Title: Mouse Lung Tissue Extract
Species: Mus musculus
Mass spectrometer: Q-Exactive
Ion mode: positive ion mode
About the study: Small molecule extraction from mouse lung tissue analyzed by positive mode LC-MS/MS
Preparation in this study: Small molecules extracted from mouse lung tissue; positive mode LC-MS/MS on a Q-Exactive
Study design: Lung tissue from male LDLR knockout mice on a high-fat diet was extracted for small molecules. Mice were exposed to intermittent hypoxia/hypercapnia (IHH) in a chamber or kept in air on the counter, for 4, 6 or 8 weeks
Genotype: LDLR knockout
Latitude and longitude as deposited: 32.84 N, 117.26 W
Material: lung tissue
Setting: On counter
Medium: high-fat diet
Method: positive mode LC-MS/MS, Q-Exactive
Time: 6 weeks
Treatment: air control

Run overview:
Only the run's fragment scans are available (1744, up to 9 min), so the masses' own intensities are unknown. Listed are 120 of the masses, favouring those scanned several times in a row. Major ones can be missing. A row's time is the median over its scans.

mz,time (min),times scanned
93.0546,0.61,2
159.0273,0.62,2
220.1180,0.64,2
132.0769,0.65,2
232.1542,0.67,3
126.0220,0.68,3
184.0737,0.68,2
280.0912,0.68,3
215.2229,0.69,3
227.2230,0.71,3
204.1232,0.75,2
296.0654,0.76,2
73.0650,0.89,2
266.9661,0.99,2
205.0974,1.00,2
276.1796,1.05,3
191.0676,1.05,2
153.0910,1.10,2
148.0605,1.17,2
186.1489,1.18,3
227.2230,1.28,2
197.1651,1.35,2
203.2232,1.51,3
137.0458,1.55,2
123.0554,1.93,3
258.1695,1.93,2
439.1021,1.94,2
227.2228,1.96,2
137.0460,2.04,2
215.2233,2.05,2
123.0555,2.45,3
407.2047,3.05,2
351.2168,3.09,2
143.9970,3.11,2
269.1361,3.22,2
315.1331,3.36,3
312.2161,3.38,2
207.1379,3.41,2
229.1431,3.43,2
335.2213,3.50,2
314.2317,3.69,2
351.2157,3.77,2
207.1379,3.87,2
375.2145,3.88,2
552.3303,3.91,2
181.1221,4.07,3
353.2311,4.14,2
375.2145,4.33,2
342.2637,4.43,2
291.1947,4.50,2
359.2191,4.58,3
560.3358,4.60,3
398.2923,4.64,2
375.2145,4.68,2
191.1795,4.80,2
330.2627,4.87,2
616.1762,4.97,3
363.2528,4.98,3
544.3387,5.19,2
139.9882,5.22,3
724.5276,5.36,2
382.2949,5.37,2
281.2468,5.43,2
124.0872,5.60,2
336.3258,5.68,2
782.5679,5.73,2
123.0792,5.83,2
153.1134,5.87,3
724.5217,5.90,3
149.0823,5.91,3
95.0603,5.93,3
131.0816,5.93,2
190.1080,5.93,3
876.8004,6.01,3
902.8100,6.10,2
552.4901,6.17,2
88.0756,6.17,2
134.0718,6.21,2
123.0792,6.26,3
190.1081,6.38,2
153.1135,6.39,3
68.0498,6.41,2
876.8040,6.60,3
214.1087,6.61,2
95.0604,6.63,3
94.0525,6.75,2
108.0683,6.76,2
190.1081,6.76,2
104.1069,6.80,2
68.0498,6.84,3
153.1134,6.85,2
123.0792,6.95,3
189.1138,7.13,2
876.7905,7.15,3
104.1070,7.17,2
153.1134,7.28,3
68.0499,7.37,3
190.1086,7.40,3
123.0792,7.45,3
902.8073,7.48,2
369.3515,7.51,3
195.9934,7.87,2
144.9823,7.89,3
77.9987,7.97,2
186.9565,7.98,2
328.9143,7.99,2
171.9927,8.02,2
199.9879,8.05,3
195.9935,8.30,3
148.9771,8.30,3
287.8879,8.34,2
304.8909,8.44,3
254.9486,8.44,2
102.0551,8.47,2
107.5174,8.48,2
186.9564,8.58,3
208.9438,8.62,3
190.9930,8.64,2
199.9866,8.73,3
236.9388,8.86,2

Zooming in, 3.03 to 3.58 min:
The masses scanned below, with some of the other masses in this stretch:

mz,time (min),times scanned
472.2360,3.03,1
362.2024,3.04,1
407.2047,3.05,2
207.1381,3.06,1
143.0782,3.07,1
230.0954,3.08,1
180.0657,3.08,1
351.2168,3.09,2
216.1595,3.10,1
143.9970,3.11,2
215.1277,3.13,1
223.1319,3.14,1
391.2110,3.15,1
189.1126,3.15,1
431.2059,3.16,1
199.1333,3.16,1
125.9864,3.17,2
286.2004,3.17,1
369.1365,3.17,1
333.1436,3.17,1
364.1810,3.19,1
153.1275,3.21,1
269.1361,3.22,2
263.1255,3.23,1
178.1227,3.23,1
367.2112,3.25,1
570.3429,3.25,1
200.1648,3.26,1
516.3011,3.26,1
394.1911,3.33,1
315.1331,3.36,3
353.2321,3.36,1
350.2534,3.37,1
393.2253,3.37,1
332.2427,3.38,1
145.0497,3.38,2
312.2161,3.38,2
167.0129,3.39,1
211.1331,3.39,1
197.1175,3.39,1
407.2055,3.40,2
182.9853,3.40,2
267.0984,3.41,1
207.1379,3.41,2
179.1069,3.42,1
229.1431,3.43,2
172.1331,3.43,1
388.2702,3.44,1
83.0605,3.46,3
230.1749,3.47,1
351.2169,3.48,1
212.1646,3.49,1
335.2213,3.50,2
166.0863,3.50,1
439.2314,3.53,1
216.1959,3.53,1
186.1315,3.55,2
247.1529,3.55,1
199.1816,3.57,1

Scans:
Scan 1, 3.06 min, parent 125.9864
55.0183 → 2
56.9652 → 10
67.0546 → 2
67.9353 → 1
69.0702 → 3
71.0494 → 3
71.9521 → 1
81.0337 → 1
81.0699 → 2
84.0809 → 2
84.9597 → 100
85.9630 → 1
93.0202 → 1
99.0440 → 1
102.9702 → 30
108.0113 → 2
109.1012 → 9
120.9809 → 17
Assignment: Probably not a sample metabolite as such: calcium adduct ion, CaC3H4NO2+. Estimated probability 0.65.

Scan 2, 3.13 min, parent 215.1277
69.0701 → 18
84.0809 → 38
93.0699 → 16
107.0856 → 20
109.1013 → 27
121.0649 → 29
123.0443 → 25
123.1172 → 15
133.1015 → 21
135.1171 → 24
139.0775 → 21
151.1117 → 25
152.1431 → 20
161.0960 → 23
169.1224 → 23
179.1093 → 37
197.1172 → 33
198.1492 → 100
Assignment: Precursor loses H2O to 197.1172, CH2O2 to 169.1224, 3 H2O to 161.0960, CH2O2 + H2O to 151.1117. Fragments with one fitting formula: 152.1431 C10H18N+, 135.1171 C10H15+, 123.1172 C9H15+, 109.1013 C8H13+, 107.0856 C8H11+, 93.0699 C7H9+, 84.0809 C5H10N+, 69.0701 C5H9+. Possible markers: 84.0809 (lysine or pipecolate immonium).

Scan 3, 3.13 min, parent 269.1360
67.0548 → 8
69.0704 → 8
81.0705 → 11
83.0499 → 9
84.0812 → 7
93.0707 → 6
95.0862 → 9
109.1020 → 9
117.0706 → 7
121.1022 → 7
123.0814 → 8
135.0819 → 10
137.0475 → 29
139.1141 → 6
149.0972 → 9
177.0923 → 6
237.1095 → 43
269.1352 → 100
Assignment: Precursor loses CH4O to 237.1095. Fragments with one fitting formula: 117.0706 C9H9+, 109.1020 C8H13+, 95.0862 C7H11+, 93.0707 C7H9+, 84.0812 C5H10N+, 83.0499 C5H7O+, 81.0705 C6H9+, 69.0704 C5H9+, 67.0548 C5H7+. Possible markers: 84.0812 (lysine or pipecolate immonium).

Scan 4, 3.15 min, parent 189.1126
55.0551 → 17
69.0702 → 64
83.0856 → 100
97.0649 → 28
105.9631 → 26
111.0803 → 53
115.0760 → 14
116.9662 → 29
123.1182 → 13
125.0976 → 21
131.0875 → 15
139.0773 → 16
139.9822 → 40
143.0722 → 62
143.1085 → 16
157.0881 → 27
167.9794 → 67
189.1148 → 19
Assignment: Likely formula C9H16O4 ([M+H]+, ion C9H17O4+).

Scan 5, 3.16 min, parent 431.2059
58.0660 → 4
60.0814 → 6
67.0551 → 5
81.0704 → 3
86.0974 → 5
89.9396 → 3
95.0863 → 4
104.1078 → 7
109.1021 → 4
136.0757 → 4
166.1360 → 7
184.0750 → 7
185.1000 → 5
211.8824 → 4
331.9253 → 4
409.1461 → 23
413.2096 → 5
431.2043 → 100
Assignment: Fragments with one fitting formula: 109.1021 C8H13+, 104.1078 C5H14NO+, 95.0863 C7H11+, 86.0974 C5H12N+, 81.0704 C6H9+, 67.0551 C5H7+, 60.0814 C3H10N+, 58.0660 C3H8N+. Possible markers: 104.1078 (choline).

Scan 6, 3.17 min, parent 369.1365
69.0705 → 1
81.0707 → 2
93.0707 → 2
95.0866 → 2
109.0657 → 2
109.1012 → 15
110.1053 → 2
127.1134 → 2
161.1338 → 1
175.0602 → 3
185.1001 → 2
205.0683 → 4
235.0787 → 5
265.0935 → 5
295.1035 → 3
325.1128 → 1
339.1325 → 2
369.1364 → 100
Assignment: Fragments with one fitting formula: 109.1012 C8H13+, 109.0657 C7H9O+, 95.0866 C7H11+, 93.0707 C7H9+, 81.0707 C6H9+, 69.0705 C5H9+. Tentative formulas, best first: C12H26NaO11+ 0.15.

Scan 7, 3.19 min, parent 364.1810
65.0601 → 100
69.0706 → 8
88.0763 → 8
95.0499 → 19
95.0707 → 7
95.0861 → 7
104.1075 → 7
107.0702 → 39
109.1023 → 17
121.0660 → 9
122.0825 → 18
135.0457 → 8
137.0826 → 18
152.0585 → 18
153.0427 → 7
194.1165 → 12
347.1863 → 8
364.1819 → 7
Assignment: Fragments with one fitting formula: 121.0660 C8H9O+, 109.1023 C8H13+, 107.0702 C4H11O3+, 104.1075 C5H14NO+, 95.0861 C7H11+, 95.0499 C6H7O+, 88.0763 C4H10NO+, 69.0706 C5H9+.

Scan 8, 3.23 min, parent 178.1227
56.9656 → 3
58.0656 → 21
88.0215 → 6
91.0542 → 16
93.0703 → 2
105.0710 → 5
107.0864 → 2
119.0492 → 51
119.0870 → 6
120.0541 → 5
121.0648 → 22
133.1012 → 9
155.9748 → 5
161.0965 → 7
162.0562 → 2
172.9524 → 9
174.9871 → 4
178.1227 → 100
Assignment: Likely formula C11H15NO ([M+H]+, ion C11H16NO+). Estimated probability 0.80.
Peak assignments: 58.0656: C3H8N+; 91.0542: C7H7+ (loss of C4H9NO); 93.0703: C7H9+ (loss of C4H7NO); 105.0710: C8H9+ (loss of C3H7NO); 119.0492: C8H7O+ (loss of C3H9N); 121.0648: C8H9O+ (loss of C3H7N); 133.1012: C10H13+ (loss of CH3NO); 161.0965: C11H13O+ (loss of NH3); 178.1227: precursor

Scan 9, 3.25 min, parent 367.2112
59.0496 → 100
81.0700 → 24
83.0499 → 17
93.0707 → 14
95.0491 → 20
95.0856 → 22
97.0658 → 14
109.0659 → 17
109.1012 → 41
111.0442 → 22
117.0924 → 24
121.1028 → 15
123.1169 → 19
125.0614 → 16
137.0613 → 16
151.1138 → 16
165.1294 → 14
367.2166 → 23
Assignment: Best ion formula, uncertain: C20H31O6+. Estimated probability 0.65.
Peak assignments: 59.0496: C3H7O+; 81.0700: C6H9+; 83.0499: C5H7O+; 93.0707: C7H9+; 95.0491: C6H7O+; 95.0856: C7H11+; 97.0658: C6H9O+; 109.0659: C7H9O+; 109.1012: C8H13+; 111.0442: C6H7O2+; 123.1169: C9H15+

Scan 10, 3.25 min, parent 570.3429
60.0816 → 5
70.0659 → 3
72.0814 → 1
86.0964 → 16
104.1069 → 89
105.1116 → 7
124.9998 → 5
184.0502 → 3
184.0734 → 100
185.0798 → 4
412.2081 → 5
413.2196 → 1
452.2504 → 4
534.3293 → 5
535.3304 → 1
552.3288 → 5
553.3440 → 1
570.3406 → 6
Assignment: Tentatively the lipid LPC 18:1;O3 (C26H52NO10P, [M+H]+). Estimated probability 0.94.
Peak assignments: 60.0816: C3H10N+; 86.0964: C5H12N+; 104.1069: C5H14NO+; 124.9998: C2H6O4P+; 184.0734: C5H15NO4P+; 185.0798: C9H13O4+; 412.2081: C17H35NO8P+; 552.3288: C26H51NO9P+ (loss of H2O); 570.3406: precursor

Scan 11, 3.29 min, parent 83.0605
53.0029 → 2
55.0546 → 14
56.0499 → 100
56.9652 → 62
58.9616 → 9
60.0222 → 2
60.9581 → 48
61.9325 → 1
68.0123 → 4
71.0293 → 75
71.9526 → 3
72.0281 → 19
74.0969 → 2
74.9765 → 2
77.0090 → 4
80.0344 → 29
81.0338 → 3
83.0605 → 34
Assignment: Best ion formula, uncertain: C4H7N2+. This spectrum alone may not be enough to confirm it. Some main peaks are unassigned, so the spectrum may be mixed.

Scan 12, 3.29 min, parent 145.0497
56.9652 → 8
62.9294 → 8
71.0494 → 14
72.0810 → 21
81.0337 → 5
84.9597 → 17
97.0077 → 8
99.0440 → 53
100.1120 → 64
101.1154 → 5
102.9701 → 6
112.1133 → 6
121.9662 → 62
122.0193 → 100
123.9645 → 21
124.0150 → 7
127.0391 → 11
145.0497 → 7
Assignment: Ion formula C6H9O4+; adduct and structure open. Some main peaks are unassigned, so the spectrum may be mixed.

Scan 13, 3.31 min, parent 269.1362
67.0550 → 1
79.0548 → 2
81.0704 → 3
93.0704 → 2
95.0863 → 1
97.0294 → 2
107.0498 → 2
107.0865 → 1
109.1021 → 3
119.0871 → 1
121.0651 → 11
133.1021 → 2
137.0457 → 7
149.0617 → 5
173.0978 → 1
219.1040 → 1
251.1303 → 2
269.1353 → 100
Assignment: Fragments with one fitting formula: 133.1021 C10H13+, 109.1021 C8H13+, 107.0865 C8H11+, 95.0863 C7H11+, 93.0704 C7H9+, 81.0704 C6H9+, 79.0548 C6H7+, 67.0550 C5H7+.

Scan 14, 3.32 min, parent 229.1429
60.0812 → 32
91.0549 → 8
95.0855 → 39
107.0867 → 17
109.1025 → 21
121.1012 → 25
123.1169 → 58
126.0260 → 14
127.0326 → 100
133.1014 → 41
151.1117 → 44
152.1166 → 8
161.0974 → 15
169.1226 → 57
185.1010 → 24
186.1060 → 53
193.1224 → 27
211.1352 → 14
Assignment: Ion formula C12H21O4+; adduct and structure open. Estimated probability 0.92.
Peak assignments: 91.0549: C7H7+; 95.0855: C7H11+; 107.0867: C8H11+; 121.1012: C9H13+; 123.1169: C9H15+; 133.1014: C10H13+; 151.1117: C10H15O+ (loss of C2H6O3); 169.1226: C10H17O2+ (loss of C2H4O2); 193.1224: C12H17O2+ (loss of 2 H2O)

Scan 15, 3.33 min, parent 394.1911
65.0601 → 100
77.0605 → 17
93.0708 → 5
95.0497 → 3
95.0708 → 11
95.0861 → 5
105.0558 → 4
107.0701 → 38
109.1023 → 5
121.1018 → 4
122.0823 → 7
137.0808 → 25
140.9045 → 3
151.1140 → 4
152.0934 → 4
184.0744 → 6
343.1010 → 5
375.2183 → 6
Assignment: Fragments with one fitting formula: 109.1023 C8H13+, 107.0701 C4H11O3+, 93.0708 C7H9+, 77.0605 C3H9O2+.

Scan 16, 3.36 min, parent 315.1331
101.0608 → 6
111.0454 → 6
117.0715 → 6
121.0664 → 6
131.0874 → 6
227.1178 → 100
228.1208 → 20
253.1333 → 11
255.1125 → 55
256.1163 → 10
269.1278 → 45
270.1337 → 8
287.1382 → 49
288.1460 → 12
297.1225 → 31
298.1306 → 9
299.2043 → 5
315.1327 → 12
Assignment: Likely formula C17H18N2O4 ([M+H]+, ion C17H19N2O4+). Estimated probability 0.79.
Candidates for C17H18N2O4 [M+H]+, with the chance of each: C=CC1=C(C)C(=O)NC1=Cc1[nH]c(C=O)c(CCC(=O)O)c1C (0.27); C=CC1=C(C)C(=Cc2[nH]c(C=O)c(CCC(=O)O)c2C)NC1=O (0.06); other (0.67)
Peak assignments: 101.0608: C5H9O2+; 227.1178: C14H15N2O+ (loss of C3H4O3); 253.1333: C16H17N2O+ (loss of CH2O3); 255.1125: C15H15N2O2+ (loss of C2H4O2); 269.1278: C16H17N2O2+ (loss of CH2O2); 287.1382: C16H19N2O3+ (loss of CO); 297.1225: C17H17N2O3+ (loss of H2O); 315.1327: precursor

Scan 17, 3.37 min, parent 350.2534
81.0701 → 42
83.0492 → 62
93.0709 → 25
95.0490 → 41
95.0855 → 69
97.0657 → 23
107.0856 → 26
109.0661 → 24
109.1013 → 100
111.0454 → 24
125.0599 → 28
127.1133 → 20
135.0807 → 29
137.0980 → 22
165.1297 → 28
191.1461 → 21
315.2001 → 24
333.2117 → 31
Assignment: Best ion formula, uncertain: C17H36NO6+. This ion alone may not settle the call. Estimated probability 0.60.
Peak assignments: 81.0701: C6H9+; 83.0492: C5H7O+; 93.0709: C7H9+; 95.0490: C6H7O+; 95.0855: C7H11+; 97.0657: C6H9O+; 107.0856: C8H11+; 109.0661: C7H9O+; 109.1013: C8H13+; 125.0599: C7H9O2+; 135.0807: C9H11O+

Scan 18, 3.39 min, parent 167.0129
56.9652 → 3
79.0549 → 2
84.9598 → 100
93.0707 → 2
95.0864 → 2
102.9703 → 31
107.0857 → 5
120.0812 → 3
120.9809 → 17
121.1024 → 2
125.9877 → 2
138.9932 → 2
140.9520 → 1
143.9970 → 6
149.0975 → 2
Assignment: Likely inorganic or metal-containing ion. Estimated probability 0.80.

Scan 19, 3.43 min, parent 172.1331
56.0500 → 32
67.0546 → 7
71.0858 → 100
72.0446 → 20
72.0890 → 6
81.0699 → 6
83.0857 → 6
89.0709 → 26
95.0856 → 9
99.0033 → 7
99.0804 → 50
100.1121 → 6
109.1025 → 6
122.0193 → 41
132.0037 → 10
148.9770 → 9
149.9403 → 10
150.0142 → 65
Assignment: Likely formula C9H17NO2 ([M+H]+, ion C9H18NO2+). Estimated probability 0.76.
Peak assignments: 56.0500: C3H6N+; 67.0546: C5H7+; 71.0858: C5H11+; 72.0446: C3H6NO+; 81.0699: C6H9+ (loss of C3H9NO2); 83.0857: C6H11+ (loss of C3H7NO2); 95.0856: C7H11+ (loss of C2H7NO2); 99.0804: C6H11O+ (loss of C3H7NO); 100.1121: C6H14N+ (loss of C3H4O2)

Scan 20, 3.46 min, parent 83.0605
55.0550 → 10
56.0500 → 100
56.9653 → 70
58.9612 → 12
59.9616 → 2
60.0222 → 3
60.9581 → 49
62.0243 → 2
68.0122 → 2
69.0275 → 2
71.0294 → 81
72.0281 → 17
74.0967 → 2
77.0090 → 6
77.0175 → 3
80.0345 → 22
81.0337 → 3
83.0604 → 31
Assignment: Best ion formula, uncertain: C4H7N2+. This spectrum alone may not be enough to confirm it. Some main peaks are unassigned, so the spectrum may be mixed.

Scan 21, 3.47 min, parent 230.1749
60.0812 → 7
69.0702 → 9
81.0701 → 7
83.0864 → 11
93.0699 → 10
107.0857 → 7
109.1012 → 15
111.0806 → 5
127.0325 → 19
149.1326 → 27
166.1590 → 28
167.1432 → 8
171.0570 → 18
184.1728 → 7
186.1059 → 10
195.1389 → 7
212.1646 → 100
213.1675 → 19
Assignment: Likely formula C12H23NO3 ([M+H]+, ion C12H24NO3+). Estimated probability 0.94. Class: Fatty Acyls.
Candidates for C12H23NO3 [M+H]+, with the chance of each: 12-amino-12-oxododecanoic acid, NC(=O)CCCCCCCCCCC(=O)O (in silico) (0.21); other (0.79)
Peak assignments: 60.0812: C3H10N+; 69.0702: C5H9+; 81.0701: C6H9+; 83.0864: C6H11+; 93.0699: C7H9+; 107.0857: C8H11+; 109.1012: C8H13+; 111.0806: C7H11O+; 149.1326: C11H17+; 166.1590: C11H20N+ (loss of CH2O2 + H2O); 167.1432: C11H19O+ (loss of CH5NO2); 195.1389: C12H19O2+ (loss of H2O + NH3); 212.1646: C12H22NO2+ (loss of H2O)

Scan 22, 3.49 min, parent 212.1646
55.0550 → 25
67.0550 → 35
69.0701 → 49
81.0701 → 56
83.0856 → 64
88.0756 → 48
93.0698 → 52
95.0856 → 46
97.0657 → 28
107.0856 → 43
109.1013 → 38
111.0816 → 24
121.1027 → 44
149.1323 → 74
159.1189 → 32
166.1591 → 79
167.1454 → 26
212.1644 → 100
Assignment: Appears at about the same time as scan 21, and together they fit one molecule, C12H23NO3, as [M+H]+ there and [M+H-H2O]+ here. So this ion is probably C12H22NO2+.
Peak assignments: 55.0550: C4H7+; 67.0550: C5H7+; 69.0701: C5H9+; 81.0701: C6H9+; 83.0856: C6H11+; 88.0756: C4H10NO+; 93.0698: C7H9+; 95.0856: C7H11+; 97.0657: C6H9O+; 107.0856: C8H11+; 109.1013: C8H13+; 111.0816: C7H11O+; 149.1323: C11H17+ (loss of CH5NO2); 166.1591: C11H20N+ (loss of CH2O2); 212.1644: precursor

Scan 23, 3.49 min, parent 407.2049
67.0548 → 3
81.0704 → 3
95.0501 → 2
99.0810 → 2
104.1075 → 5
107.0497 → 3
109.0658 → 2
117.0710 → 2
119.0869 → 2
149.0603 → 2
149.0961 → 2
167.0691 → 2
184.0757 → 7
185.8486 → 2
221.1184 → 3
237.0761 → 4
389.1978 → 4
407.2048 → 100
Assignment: Fragments with one fitting formula: 117.0710 C9H9+, 109.0658 C7H9O+, 104.1075 C5H14NO+, 95.0501 C6H7O+, 81.0704 C6H9+, 67.0548 C5H7+. Possible markers: 104.1075 (choline).

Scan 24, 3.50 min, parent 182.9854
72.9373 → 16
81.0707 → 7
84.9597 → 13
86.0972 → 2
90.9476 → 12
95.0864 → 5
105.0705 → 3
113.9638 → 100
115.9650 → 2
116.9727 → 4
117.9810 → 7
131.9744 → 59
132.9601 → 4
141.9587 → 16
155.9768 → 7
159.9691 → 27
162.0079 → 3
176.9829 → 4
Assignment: Likely inorganic or metal-containing ion. Estimated probability 0.80.

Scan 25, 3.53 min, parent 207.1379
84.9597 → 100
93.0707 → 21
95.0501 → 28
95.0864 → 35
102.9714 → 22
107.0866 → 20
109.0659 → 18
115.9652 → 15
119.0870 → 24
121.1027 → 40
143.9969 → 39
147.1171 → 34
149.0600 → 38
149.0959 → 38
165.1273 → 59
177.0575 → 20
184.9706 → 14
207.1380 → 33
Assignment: Likely formula C13H18O2 ([M+H]+, ion C13H19O2+). Estimated probability 0.74.
Peak assignments: 93.0707: C7H9+; 95.0501: C6H7O+; 95.0864: C7H11+; 107.0866: C8H11+; 109.0659: C7H9O+ (loss of C6H10O); 147.1171: C11H15+ (loss of C2H4O2); 149.0600: C9H9O2+ (loss of C4H10); 149.0959: C10H13O+ (loss of C3H6O); 165.1273: C11H17O+ (loss of C2H2O); 207.1380: precursor

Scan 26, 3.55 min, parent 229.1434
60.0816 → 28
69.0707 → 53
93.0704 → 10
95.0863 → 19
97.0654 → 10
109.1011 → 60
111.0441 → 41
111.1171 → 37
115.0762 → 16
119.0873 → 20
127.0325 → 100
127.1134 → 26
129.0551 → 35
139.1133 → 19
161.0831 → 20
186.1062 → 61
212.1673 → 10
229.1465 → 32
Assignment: Best ion formula, uncertain: C12H21O4+.

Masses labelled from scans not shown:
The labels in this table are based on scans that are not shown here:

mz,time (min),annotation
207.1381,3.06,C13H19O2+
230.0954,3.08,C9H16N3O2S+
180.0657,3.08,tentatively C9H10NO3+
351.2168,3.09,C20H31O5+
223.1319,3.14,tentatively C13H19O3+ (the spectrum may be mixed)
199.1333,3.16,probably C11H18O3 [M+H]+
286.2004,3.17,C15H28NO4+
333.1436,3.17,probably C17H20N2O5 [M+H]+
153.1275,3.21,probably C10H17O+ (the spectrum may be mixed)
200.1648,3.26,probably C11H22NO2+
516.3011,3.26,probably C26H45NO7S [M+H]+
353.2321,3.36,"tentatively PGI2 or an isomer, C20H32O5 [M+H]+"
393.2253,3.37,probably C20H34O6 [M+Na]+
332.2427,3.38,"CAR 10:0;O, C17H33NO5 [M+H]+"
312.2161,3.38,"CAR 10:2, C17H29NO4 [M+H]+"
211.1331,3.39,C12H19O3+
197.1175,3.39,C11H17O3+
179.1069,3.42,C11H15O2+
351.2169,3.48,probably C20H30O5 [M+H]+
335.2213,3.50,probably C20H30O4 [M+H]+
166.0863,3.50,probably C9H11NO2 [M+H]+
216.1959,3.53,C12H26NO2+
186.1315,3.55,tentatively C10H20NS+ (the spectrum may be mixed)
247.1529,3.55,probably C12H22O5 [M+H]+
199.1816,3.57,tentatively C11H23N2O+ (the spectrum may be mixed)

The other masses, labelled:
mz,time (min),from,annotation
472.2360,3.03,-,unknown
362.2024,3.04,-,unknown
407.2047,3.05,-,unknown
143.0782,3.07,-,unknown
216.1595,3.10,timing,probably [M+NH4]+ of the molecule that gives 199.1333 (C11H18O3)
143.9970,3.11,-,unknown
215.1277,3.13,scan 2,unknown
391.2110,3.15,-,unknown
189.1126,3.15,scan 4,probably C9H16O4 [M+H]+
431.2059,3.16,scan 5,unknown
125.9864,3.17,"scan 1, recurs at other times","probably a calcium adduct ion (perhaps background, or a peak's tail)"
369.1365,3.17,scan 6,unknown
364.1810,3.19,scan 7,unknown
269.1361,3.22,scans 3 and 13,unknown
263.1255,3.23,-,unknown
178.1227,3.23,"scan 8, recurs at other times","probably C11H15NO [M+H]+ (perhaps background, or a peak's tail)"
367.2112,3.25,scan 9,tentatively C20H31O6+
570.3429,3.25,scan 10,"tentatively LPC 18:1;O3, C26H52NO10P [M+H]+"
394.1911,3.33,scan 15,unknown
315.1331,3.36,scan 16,probably C17H18N2O4 [M+H]+
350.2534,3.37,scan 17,tentatively C17H36NO6+
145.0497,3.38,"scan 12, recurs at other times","probably C6H9O4+ (the spectrum may be mixed) (perhaps background, or a peak's tail)"
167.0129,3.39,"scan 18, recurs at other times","probably an inorganic or metal-containing ion (perhaps background, or a peak's tail)"
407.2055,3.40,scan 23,unknown
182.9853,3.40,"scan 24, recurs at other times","probably an inorganic or metal-containing ion (perhaps background, or a peak's tail)"
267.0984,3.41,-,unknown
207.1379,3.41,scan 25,probably C13H18O2 [M+H]+
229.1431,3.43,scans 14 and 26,C12H21O4+
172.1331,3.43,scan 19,probably C9H17NO2 [M+H]+
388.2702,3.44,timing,probably [M+NH4]+ of the molecule that gives 393.2253 (C20H34O6)
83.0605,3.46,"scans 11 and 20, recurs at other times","tentatively C4H7N2+ (the spectrum may be mixed) (perhaps background, or a peak's tail)"
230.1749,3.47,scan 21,probably C12H23NO3 [M+H]+
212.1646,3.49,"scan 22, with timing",probably [M+H-H2O]+ of the molecule that gives 230.1749 (C12H23NO3)
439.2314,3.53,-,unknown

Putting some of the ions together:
- At 3.16 min, 2 masses probably come from one molecule, C11H18O3: 199.1333 [M+H]+ and 216.1595 [M+NH4]+.
- At 3.37 min, 2 masses probably come from one molecule, C20H34O6: 393.2253 [M+Na]+ and 388.2702 [M+NH4]+.
- At 3.47 min, 2 masses probably come from one molecule, C12H23NO3: 230.1749 [M+H]+ and 212.1646 [M+H-H2O]+.